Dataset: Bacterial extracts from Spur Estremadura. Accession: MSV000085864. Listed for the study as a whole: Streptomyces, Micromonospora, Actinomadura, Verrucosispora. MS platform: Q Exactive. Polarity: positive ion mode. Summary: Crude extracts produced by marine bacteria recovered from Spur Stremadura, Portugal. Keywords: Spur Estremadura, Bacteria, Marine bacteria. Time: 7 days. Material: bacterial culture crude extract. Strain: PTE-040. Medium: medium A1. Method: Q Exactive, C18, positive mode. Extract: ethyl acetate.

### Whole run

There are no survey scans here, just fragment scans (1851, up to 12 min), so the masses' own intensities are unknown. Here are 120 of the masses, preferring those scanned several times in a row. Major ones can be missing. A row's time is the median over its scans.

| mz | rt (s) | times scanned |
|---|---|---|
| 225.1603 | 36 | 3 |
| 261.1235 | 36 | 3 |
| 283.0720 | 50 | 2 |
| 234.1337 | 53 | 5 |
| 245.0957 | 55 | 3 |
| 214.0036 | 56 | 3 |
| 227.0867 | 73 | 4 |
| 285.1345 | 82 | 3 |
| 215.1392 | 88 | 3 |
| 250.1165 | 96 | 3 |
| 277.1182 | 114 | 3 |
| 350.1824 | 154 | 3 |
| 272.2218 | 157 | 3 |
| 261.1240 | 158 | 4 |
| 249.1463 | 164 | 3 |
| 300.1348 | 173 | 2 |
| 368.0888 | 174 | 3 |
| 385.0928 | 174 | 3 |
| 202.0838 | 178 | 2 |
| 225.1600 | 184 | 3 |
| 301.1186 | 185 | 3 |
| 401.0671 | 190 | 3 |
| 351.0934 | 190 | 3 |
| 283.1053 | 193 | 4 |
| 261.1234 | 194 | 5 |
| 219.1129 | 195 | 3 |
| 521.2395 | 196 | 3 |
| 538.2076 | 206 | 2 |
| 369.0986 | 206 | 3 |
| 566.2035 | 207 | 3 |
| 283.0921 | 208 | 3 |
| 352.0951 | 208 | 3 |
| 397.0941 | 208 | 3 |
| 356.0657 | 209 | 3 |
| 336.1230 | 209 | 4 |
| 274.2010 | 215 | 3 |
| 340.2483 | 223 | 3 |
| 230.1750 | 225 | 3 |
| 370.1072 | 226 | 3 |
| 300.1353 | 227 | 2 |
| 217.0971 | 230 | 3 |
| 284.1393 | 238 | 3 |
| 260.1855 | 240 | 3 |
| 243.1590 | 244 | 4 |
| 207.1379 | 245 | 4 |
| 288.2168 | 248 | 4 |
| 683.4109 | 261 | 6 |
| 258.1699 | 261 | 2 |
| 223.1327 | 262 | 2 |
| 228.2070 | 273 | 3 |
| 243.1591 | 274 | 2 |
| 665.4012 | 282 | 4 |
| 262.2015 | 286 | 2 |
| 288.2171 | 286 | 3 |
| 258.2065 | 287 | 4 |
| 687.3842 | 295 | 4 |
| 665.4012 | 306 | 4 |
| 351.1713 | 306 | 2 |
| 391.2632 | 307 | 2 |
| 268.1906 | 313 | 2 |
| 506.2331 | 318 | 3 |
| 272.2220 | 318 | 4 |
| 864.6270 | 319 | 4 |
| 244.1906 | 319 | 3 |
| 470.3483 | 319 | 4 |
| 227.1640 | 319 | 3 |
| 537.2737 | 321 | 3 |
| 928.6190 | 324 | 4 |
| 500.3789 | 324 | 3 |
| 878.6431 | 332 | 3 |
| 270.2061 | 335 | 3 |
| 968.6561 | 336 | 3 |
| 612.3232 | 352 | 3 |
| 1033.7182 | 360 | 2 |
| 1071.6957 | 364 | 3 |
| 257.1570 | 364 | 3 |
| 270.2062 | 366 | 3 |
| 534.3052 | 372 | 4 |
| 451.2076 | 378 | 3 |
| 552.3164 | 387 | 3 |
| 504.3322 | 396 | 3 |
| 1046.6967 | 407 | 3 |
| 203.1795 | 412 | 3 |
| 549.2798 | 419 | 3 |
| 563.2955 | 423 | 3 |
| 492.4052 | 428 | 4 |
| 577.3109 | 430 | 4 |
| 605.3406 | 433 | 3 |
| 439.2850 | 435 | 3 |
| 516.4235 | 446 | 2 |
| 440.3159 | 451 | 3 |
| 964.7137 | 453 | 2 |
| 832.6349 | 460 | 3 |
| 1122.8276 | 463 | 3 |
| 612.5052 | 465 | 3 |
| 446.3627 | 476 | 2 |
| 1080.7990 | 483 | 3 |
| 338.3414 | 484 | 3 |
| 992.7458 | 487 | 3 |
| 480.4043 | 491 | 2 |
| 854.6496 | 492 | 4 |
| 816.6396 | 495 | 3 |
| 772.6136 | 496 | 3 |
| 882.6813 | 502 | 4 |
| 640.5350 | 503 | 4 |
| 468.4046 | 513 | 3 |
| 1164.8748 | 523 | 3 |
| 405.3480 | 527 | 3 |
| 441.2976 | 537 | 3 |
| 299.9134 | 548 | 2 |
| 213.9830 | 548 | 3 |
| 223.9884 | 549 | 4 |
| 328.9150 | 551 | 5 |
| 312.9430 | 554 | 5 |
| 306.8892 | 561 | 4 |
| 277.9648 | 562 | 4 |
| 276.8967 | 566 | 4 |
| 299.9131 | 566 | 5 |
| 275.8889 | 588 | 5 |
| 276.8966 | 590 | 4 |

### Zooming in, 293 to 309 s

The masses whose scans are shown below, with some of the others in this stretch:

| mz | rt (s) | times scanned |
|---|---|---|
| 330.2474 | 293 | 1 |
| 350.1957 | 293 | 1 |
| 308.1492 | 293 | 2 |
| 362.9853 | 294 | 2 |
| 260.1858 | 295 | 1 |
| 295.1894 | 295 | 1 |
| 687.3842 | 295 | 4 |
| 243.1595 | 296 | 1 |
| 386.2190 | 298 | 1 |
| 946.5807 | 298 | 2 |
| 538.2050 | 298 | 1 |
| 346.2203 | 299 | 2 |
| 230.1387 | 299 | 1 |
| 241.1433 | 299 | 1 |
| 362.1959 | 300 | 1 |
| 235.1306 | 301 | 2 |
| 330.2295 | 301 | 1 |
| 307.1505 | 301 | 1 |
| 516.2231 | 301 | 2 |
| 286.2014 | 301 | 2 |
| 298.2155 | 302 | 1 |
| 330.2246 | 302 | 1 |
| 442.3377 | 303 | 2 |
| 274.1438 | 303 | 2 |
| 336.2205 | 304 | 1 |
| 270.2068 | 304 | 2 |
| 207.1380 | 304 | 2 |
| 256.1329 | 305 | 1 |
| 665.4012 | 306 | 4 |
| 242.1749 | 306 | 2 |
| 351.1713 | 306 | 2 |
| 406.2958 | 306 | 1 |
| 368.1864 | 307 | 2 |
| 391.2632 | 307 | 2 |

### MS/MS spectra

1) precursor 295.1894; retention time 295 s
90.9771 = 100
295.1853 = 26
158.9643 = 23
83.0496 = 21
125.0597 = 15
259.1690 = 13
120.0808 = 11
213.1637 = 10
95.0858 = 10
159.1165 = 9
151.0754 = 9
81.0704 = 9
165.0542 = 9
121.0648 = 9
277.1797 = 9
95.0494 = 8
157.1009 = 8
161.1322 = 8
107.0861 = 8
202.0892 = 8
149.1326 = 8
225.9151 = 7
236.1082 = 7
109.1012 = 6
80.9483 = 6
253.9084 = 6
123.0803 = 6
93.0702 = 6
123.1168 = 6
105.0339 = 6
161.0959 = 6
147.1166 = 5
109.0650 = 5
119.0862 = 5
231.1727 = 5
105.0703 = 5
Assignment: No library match. Formula: undetermined. Neutral losses: 2 H2O to 259.1690. Low-mass fragments fit 161.1322 C12H17+, 159.1165 C12H15+, 149.1326 C11H17+, 147.1166 C11H15+, 125.0597 C7H9O2+, 123.1168 C9H15+, 123.0803 C8H11O+, 121.0648 C8H9O+, 120.0808 C8H10N+, 109.1012 C8H13+, 109.0650 C7H9O+, 107.0861 C8H11+, 95.0858 C7H11+, 95.0494 C6H7O+, 93.0702 C7H9+, 83.0496 C5H7O+, 81.0704 C6H9+.

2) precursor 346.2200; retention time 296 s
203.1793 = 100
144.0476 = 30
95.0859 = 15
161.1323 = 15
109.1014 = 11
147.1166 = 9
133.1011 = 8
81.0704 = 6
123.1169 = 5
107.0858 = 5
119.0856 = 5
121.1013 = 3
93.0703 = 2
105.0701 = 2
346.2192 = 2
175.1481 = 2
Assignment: Best formula C21H31NOS as [M+H]+; not identified further.
Peak assignments: 81.0704: C6H9+; 95.0859: C7H11+; 107.0858: C8H11+; 109.1014: C8H13+; 119.0856: C9H11+; 123.1169: C9H15+; 133.1011: C10H13+; 144.0476: C6H10NOS+; 147.1166: C11H15+; 161.1323: C12H17+; 203.1793: C15H23+; 346.2192: precursor

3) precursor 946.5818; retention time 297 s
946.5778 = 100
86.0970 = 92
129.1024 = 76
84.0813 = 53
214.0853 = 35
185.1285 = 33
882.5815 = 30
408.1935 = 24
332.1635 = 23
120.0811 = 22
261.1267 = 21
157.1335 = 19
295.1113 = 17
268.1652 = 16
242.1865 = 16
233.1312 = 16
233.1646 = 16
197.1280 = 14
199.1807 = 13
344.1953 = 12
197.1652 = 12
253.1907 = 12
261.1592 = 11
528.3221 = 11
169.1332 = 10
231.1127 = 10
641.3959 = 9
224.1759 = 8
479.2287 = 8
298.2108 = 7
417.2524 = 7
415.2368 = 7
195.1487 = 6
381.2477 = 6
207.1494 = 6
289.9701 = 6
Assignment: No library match. Formula: undetermined. Low-mass fragments fit 169.1332 C9H17N2O+, 157.1335 C8H17N2O+, 129.1024 C6H13N2O+, 120.0811 C8H10N+, 86.0970 C5H12N+, 84.0813 C5H10N+. Commonly read as 120.0811 (phenylalanine immonium), 86.0970 (leucine or isoleucine immonium), 84.0813 (lysine or pipecolate immonium), though other structures fit.

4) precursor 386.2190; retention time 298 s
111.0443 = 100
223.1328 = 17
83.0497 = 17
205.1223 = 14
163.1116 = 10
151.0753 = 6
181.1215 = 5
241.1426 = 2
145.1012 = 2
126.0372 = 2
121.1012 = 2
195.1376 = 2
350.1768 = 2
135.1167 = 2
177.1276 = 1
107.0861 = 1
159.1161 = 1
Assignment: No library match. Formula: undetermined. Low-mass fragments fit 163.1116 C11H15O+, 111.0443 C6H7O2+, 83.0497 C5H7O+.

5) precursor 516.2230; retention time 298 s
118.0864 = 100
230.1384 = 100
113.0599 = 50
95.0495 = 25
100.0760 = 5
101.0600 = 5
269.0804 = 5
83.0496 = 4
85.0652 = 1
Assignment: Composition C27H34NO9+; not identified further. (p = 0.97).
Peak assignments: 95.0495: C6H7O+; 100.0760: C5H10NO+; 101.0600: C5H9O2+; 113.0599: C6H9O2+; 118.0864: C5H12NO2+; 230.1384: C11H20NO4+; 269.0804: C16H13O4+

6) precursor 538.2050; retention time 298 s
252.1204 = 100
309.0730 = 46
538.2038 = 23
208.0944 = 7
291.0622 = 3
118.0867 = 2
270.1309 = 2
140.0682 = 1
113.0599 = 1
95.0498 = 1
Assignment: [M+Na]+ of C27H33NO9; a weak lead is Actinoflavoside, CC(O)C(C)C(=O)NC1CC(Oc2cc(CO)c3c(c2O)OC(c2ccccc2)CC3=O)OC(C)C1O or something close to it. (p = 0.52).
Peak assignments: 208.0944: C9H15NNaO3+; 252.1204: C11H19NNaO4+; 309.0730: C16H14NaO5+; 538.2038: precursor
Structure candidates for C27H33NO9 [M+Na]+, most likely first: Actinoflavoside, CC(O)C(C)C(=O)NC1CC(Oc2cc(CO)c3c(c2O)OC(c2ccccc2)CC3=O)OC(C)C1O 45%; other 55%

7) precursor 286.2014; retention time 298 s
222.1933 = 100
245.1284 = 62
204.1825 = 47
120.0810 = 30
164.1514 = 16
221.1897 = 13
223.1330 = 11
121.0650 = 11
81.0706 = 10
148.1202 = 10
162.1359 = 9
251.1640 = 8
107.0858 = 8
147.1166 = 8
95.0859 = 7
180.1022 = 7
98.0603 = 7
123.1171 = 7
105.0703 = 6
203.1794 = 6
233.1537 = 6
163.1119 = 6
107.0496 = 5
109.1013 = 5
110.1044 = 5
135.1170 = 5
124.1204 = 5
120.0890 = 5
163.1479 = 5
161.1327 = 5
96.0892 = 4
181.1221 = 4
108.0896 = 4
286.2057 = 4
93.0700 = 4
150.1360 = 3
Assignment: Tentative composition C15H28NO4+. A better scan would help confirm this. Some main peaks are unassigned, so the spectrum may be mixed.

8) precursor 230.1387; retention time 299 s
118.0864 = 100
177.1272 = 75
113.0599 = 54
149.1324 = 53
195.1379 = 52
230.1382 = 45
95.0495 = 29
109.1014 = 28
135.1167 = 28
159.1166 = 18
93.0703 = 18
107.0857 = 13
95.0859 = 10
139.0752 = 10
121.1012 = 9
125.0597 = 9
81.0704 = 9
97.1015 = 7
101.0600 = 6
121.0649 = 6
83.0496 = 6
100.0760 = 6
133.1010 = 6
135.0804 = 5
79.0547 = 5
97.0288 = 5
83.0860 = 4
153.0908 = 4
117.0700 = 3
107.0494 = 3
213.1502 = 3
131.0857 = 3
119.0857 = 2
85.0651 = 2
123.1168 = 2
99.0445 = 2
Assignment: Composition C11H20NO4+; not identified further. (p = 0.96).
Peak assignments: 79.0547: C6H7+; 81.0704: C6H9+; 83.0496: C5H7O+; 83.0860: C6H11+; 93.0703: C7H9+; 95.0495: C6H7O+; 95.0859: C7H11+; 97.0288: C5H5O2+; 97.1015: C7H13+; 100.0760: C5H10NO+; 101.0600: C5H9O2+; 107.0857: C8H11+; 109.1014: C8H13+; 113.0599: C6H9O2+; 118.0864: C5H12NO2+; 121.0649: C8H9O+; 121.1012: C9H13+; 125.0597: C7H9O2+; 133.1010: C10H13+; 135.0804: C9H11O+; 135.1167: C10H15+ (loss of CH5NO4); 139.0752: C8H11O2+ (loss of C3H9NO2); 230.1382: precursor

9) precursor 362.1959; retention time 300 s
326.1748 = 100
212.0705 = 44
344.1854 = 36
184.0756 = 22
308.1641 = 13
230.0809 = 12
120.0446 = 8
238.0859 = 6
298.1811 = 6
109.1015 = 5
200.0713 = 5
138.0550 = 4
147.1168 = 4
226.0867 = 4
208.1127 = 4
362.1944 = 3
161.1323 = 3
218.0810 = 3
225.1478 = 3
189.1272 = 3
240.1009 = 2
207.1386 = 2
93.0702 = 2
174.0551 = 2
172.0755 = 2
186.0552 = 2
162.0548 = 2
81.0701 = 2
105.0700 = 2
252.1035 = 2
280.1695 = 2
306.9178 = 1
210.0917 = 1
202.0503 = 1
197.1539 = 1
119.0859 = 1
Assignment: C20H28NO5+ fits the precursor's mass; [M+H]+ of C20H27NO5. Structure not assigned.
Peak assignments: 109.1015: C8H13+; 120.0446: C7H6NO+; 138.0550: C7H8NO2+; 147.1168: C11H15+; 184.0756: C12H10NO+; 200.0713: C12H10NO2+; 230.0809: C13H12NO3+; 298.1811: C19H24NO2+ (loss of CH2O2 + H2O); 308.1641: C20H22NO2+ (loss of 3 H2O); 326.1748: C20H24NO3+ (loss of 2 H2O); 344.1854: C20H26NO4+ (loss of H2O); 362.1944: precursor

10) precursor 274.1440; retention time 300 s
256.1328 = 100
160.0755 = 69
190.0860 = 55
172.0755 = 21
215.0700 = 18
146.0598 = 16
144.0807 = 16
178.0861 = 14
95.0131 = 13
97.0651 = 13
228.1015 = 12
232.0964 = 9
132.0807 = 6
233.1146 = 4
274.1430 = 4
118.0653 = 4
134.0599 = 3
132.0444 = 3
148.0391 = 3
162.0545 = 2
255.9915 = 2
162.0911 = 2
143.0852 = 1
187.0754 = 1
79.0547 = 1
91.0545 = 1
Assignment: Ion C16H20NO3+, likely [M+H]+ of C16H19NO3; structure open. (p = 0.73).
Peak assignments: 95.0131: C5H3O2+; 97.0651: C6H9O+; 132.0807: C9H10N+; 144.0807: C10H10N+; 146.0598: C9H8NO+; 160.0755: C10H10NO+; 172.0755: C11H10NO+; 178.0861: C10H12NO2+ (loss of C6H8O); 190.0860: C11H12NO2+ (loss of C5H8O); 215.0700: C13H11O3+ (loss of C3H9N); 228.1015: C14H14NO2+ (loss of C2H6O); 232.0964: C13H14NO3+ (loss of C3H6); 256.1328: C16H18NO2+ (loss of H2O); 274.1430: precursor

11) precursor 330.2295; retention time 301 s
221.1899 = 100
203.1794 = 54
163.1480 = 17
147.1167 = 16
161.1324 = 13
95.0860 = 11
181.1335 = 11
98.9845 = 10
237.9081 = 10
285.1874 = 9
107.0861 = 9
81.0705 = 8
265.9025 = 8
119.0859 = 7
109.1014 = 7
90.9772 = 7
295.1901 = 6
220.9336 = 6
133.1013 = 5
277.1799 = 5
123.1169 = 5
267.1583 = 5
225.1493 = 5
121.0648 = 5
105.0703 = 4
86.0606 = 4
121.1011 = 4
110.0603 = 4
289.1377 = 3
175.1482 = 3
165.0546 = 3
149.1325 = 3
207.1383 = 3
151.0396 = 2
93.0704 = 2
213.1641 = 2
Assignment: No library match. Formula: undetermined. Low-mass fragments fit 163.1480 C12H19+, 123.1169 C9H15+, 119.0859 C9H11+, 109.1014 C8H13+, 107.0861 C8H11+, 95.0860 C7H11+.

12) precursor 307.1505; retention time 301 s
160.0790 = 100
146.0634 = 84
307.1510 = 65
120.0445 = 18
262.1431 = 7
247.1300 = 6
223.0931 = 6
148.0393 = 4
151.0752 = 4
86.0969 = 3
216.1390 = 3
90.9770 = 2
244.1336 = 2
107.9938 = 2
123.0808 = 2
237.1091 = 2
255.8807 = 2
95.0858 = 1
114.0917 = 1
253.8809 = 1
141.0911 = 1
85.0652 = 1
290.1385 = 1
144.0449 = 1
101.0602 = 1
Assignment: Ion C13H27N2O2S2+, likely [M+H]+ of C13H26N2O2S2; structure open. (p = 0.80).
Peak assignments: 120.0445: C7H6NO+; 146.0634: C6H12NOS+; 151.0752: C9H11O2+; 160.0790: C7H14NOS+; 223.0931: C8H19N2OS2+ (loss of C5H8O); 247.1300: C11H23N2S2+ (loss of C2H4O2); 307.1510: precursor
Structure candidates for C13H26N2O2S2 [M+H]+, most likely first: CC(C)CC(=O)NCCSSCCNC(=O)C(C)C (in silico) 9%; CCCCC(=O)NCCSSCCNC(=O)CCC (in silico) 3%; other 88%

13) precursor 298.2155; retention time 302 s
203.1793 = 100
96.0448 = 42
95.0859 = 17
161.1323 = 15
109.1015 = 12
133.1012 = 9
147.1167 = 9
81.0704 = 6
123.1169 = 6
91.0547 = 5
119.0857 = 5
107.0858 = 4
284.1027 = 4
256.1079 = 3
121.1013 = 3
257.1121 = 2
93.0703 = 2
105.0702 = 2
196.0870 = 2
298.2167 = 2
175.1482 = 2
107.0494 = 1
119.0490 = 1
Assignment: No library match. Candidate ion formulas, none certain: C20H28NO+ 0.43. Low-mass fragments fit 161.1323 C12H17+, 147.1167 C11H15+, 133.1012 C10H13+, 123.1169 C9H15+, 109.1015 C8H13+, 96.0448 C5H6NO+, 95.0859 C7H11+, 91.0547 C7H7+, 81.0704 C6H9+.

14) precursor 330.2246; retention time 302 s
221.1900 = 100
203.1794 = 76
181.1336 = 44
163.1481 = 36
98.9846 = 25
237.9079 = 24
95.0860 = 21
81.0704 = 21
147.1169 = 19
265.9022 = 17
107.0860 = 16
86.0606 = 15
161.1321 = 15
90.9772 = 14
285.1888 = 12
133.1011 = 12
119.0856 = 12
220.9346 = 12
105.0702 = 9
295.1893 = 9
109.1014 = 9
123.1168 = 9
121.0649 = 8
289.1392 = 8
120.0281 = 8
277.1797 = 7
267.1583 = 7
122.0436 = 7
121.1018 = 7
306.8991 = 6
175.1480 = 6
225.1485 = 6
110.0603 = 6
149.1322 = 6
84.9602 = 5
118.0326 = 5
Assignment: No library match. Formula: undetermined. Low-mass fragments fit 163.1481 C12H19+, 161.1321 C12H17+, 149.1322 C11H17+, 147.1169 C11H15+, 133.1011 C10H13+, 123.1168 C9H15+, 121.0649 C8H9O+, 119.0856 C9H11+, 110.0603 C6H8NO+, 109.1014 C8H13+, 107.0860 C8H11+, 105.0702 C8H9+, 95.0860 C7H11+, 86.0606 C4H8NO+, 81.0704 C6H9+.

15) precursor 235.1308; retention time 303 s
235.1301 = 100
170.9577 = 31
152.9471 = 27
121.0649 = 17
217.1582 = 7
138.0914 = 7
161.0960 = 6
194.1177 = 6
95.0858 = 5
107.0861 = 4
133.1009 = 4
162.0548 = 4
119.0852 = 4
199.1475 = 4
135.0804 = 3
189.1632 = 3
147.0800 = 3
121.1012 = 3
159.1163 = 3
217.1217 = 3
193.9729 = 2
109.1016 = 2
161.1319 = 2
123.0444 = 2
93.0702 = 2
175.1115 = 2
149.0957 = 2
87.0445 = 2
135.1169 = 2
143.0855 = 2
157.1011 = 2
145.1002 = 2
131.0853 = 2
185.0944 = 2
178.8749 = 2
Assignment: Composition C12H20NaO3+; not identified further. This ion alone may not settle the call.

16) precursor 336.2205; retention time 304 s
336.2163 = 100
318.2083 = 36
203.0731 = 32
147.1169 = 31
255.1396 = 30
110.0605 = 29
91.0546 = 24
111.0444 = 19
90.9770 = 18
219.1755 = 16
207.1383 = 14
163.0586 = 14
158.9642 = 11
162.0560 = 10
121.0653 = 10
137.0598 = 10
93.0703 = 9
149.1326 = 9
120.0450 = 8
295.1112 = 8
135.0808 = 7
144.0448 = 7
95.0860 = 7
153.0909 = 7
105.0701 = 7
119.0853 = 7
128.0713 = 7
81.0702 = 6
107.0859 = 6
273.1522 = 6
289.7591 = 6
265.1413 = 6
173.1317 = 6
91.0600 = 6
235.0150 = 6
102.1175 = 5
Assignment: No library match. Formula: undetermined. Low-mass fragments fit 149.1326 C11H17+, 147.1169 C11H15+, 135.0808 C9H11O+, 121.0653 C8H9O+, 119.0853 C9H11+, 111.0444 C6H7O2+, 110.0605 C6H8NO+, 107.0859 C8H11+, 105.0701 C8H9+, 95.0860 C7H11+, 93.0703 C7H9+, 91.0546 C7H7+, 81.0702 C6H9+. Commonly read as 91.0546 (benzyl or tropylium), though other structures fit.

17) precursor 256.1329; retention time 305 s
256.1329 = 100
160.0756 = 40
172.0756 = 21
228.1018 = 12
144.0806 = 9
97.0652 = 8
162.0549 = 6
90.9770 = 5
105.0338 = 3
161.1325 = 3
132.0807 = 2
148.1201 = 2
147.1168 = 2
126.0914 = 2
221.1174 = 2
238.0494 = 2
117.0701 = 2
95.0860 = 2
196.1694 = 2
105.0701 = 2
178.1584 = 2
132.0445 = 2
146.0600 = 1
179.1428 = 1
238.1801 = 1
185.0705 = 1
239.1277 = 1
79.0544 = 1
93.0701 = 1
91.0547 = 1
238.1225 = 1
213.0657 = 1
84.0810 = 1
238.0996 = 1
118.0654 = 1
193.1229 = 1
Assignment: Appears at about the same time as scan 10, and the two masses fit one molecule, C16H19NO3, as [M+H]+ there and [M+H-H2O]+ here. The ion is then C16H18NO2+.
Peak assignments: 95.0860: C7H11+; 97.0652: C6H9O+; 105.0338: C7H5O+; 117.0701: C9H9+; 126.0914: C7H12NO+; 132.0807: C9H10N+; 144.0806: C10H10N+; 147.1168: C11H15+; 160.0756: C10H10NO+ (loss of C6H8O); 162.0549: C9H8NO2+ (loss of C7H10); 172.0756: C11H10NO+ (loss of C5H8O); 228.1018: C14H14NO2+ (loss of C2H4); 256.1329: precursor

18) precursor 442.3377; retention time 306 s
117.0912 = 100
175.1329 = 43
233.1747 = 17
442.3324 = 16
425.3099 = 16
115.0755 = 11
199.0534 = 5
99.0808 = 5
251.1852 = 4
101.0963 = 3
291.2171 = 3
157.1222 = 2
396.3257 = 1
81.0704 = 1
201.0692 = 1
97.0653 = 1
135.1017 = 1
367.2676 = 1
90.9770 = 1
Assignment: [M+NH4]+ of C21H44O8, probably PPG (7), CC(O)COC(C)COC(C)COC(C)COC(C)COC(C)COC(C)CO. (p = 0.76).
Peak assignments: 99.0808: C6H11O+; 115.0755: C6H11O2+; 117.0912: C6H13O2+; 175.1329: C9H19O3+; 233.1747: C12H25O4+; 251.1852: C12H27O5+; 425.3099: C21H45O8+ (loss of NH3); 442.3324: precursor
Structure candidates for C21H44O8 [M+NH4]+, most likely first: PPG (7), CC(O)COC(C)COC(C)COC(C)COC(C)COC(C)COC(C)CO 76%; CC(O)COCC(C)OCC(C)OCC(C)OCC(C)OCC(C)OCC(C)O 4%; other 20%

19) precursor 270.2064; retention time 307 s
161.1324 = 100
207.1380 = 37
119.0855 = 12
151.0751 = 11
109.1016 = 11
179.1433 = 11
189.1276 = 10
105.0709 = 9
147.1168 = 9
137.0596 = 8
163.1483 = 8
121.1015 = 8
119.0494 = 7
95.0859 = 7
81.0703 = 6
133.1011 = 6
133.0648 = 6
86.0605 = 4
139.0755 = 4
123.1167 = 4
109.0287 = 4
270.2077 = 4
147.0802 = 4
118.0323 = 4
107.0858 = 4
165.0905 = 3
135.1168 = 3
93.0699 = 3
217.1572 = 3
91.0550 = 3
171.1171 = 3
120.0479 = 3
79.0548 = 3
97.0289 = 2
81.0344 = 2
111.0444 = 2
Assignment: Composition C15H28NO3+; not identified further. (p = 0.96).
Peak assignments: 81.0703: C6H9+; 95.0859: C7H11+; 109.1016: C8H13+; 119.0494: C8H7O+; 119.0855: C9H11+; 121.1015: C9H13+; 123.1167: C9H15+; 133.0648: C9H9O+; 133.1011: C10H13+; 137.0596: C8H9O2+; 139.0755: C8H11O2+; 147.1168: C11H15+; 161.1324: C12H17+; 163.1483: C12H19+; 179.1433: C12H19O+ (loss of C3H9NO2); 189.1276: C13H17O+; 207.1380: C13H19O2+; 270.2077: precursor

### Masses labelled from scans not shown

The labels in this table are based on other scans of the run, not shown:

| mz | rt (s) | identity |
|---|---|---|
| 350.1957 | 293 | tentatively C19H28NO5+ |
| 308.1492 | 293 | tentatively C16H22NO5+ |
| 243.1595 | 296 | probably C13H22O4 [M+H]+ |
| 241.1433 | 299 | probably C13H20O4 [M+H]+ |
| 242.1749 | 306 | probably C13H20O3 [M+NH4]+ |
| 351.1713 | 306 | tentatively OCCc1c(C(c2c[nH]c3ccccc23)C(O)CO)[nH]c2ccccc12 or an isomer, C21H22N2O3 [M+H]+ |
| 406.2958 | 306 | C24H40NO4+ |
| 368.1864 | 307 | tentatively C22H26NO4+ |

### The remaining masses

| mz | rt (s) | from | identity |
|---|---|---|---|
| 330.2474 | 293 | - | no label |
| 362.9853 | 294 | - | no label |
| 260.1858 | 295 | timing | probably [M+NH4]+ of the molecule that gives 243.1595 (C13H22O4) |
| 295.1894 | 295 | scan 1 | no label |
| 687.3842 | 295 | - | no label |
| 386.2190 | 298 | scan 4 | no label |
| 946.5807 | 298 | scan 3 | no label |
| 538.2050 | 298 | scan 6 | tentatively Actinoflavoside or an isomer, C27H33NO9 [M+Na]+ |
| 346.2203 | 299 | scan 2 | probably C21H31NOS [M+H]+ |
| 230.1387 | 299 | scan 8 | C11H20NO4+ |
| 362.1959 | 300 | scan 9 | probably C20H27NO5 [M+H]+ |
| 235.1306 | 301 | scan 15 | probably C12H20NaO3+ |
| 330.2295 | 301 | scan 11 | no label |
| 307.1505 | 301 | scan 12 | probably C13H26N2O2S2 [M+H]+ |
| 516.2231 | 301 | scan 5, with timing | probably [M+H]+ of the molecule that gives 538.2050 (tentatively Actinoflavoside or an isomer) |
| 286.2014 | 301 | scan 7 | tentatively C15H28NO4+ (the spectrum may be mixed) |
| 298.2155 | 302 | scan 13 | no label |
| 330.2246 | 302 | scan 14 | no label |
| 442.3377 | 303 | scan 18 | likely PPG (7), C21H44O8 [M+NH4]+, usually a lab contaminant |
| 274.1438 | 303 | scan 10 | probably C16H19NO3 [M+H]+ |
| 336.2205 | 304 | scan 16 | no label |
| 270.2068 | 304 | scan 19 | C15H28NO3+ |
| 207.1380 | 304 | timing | probably [M+H-H2O]+ of the molecule that gives 242.1749 (C13H20O3) |
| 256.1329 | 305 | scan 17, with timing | probably [M+H-H2O]+ of the molecule that gives 274.1438 (C16H19NO3) |
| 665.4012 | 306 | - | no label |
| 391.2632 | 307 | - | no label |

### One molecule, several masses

- At 296 s, 2 masses probably come from one molecule, C13H22O4: 243.1595 [M+H]+ and 260.1858 [M+NH4]+.
- At 298 s, 2 masses probably come from one molecule, tentatively Actinoflavoside or an isomer (C27H33NO9): 538.2050 [M+Na]+ and 516.2231 [M+H]+.
- At 303 s, 2 masses probably come from one molecule, C16H19NO3: 274.1438 [M+H]+ and 256.1329 [M+H-H2O]+.
- At 306 s, 2 masses probably come from one molecule, C13H20O3: 242.1749 [M+NH4]+ and 207.1380 [M+H-H2O]+.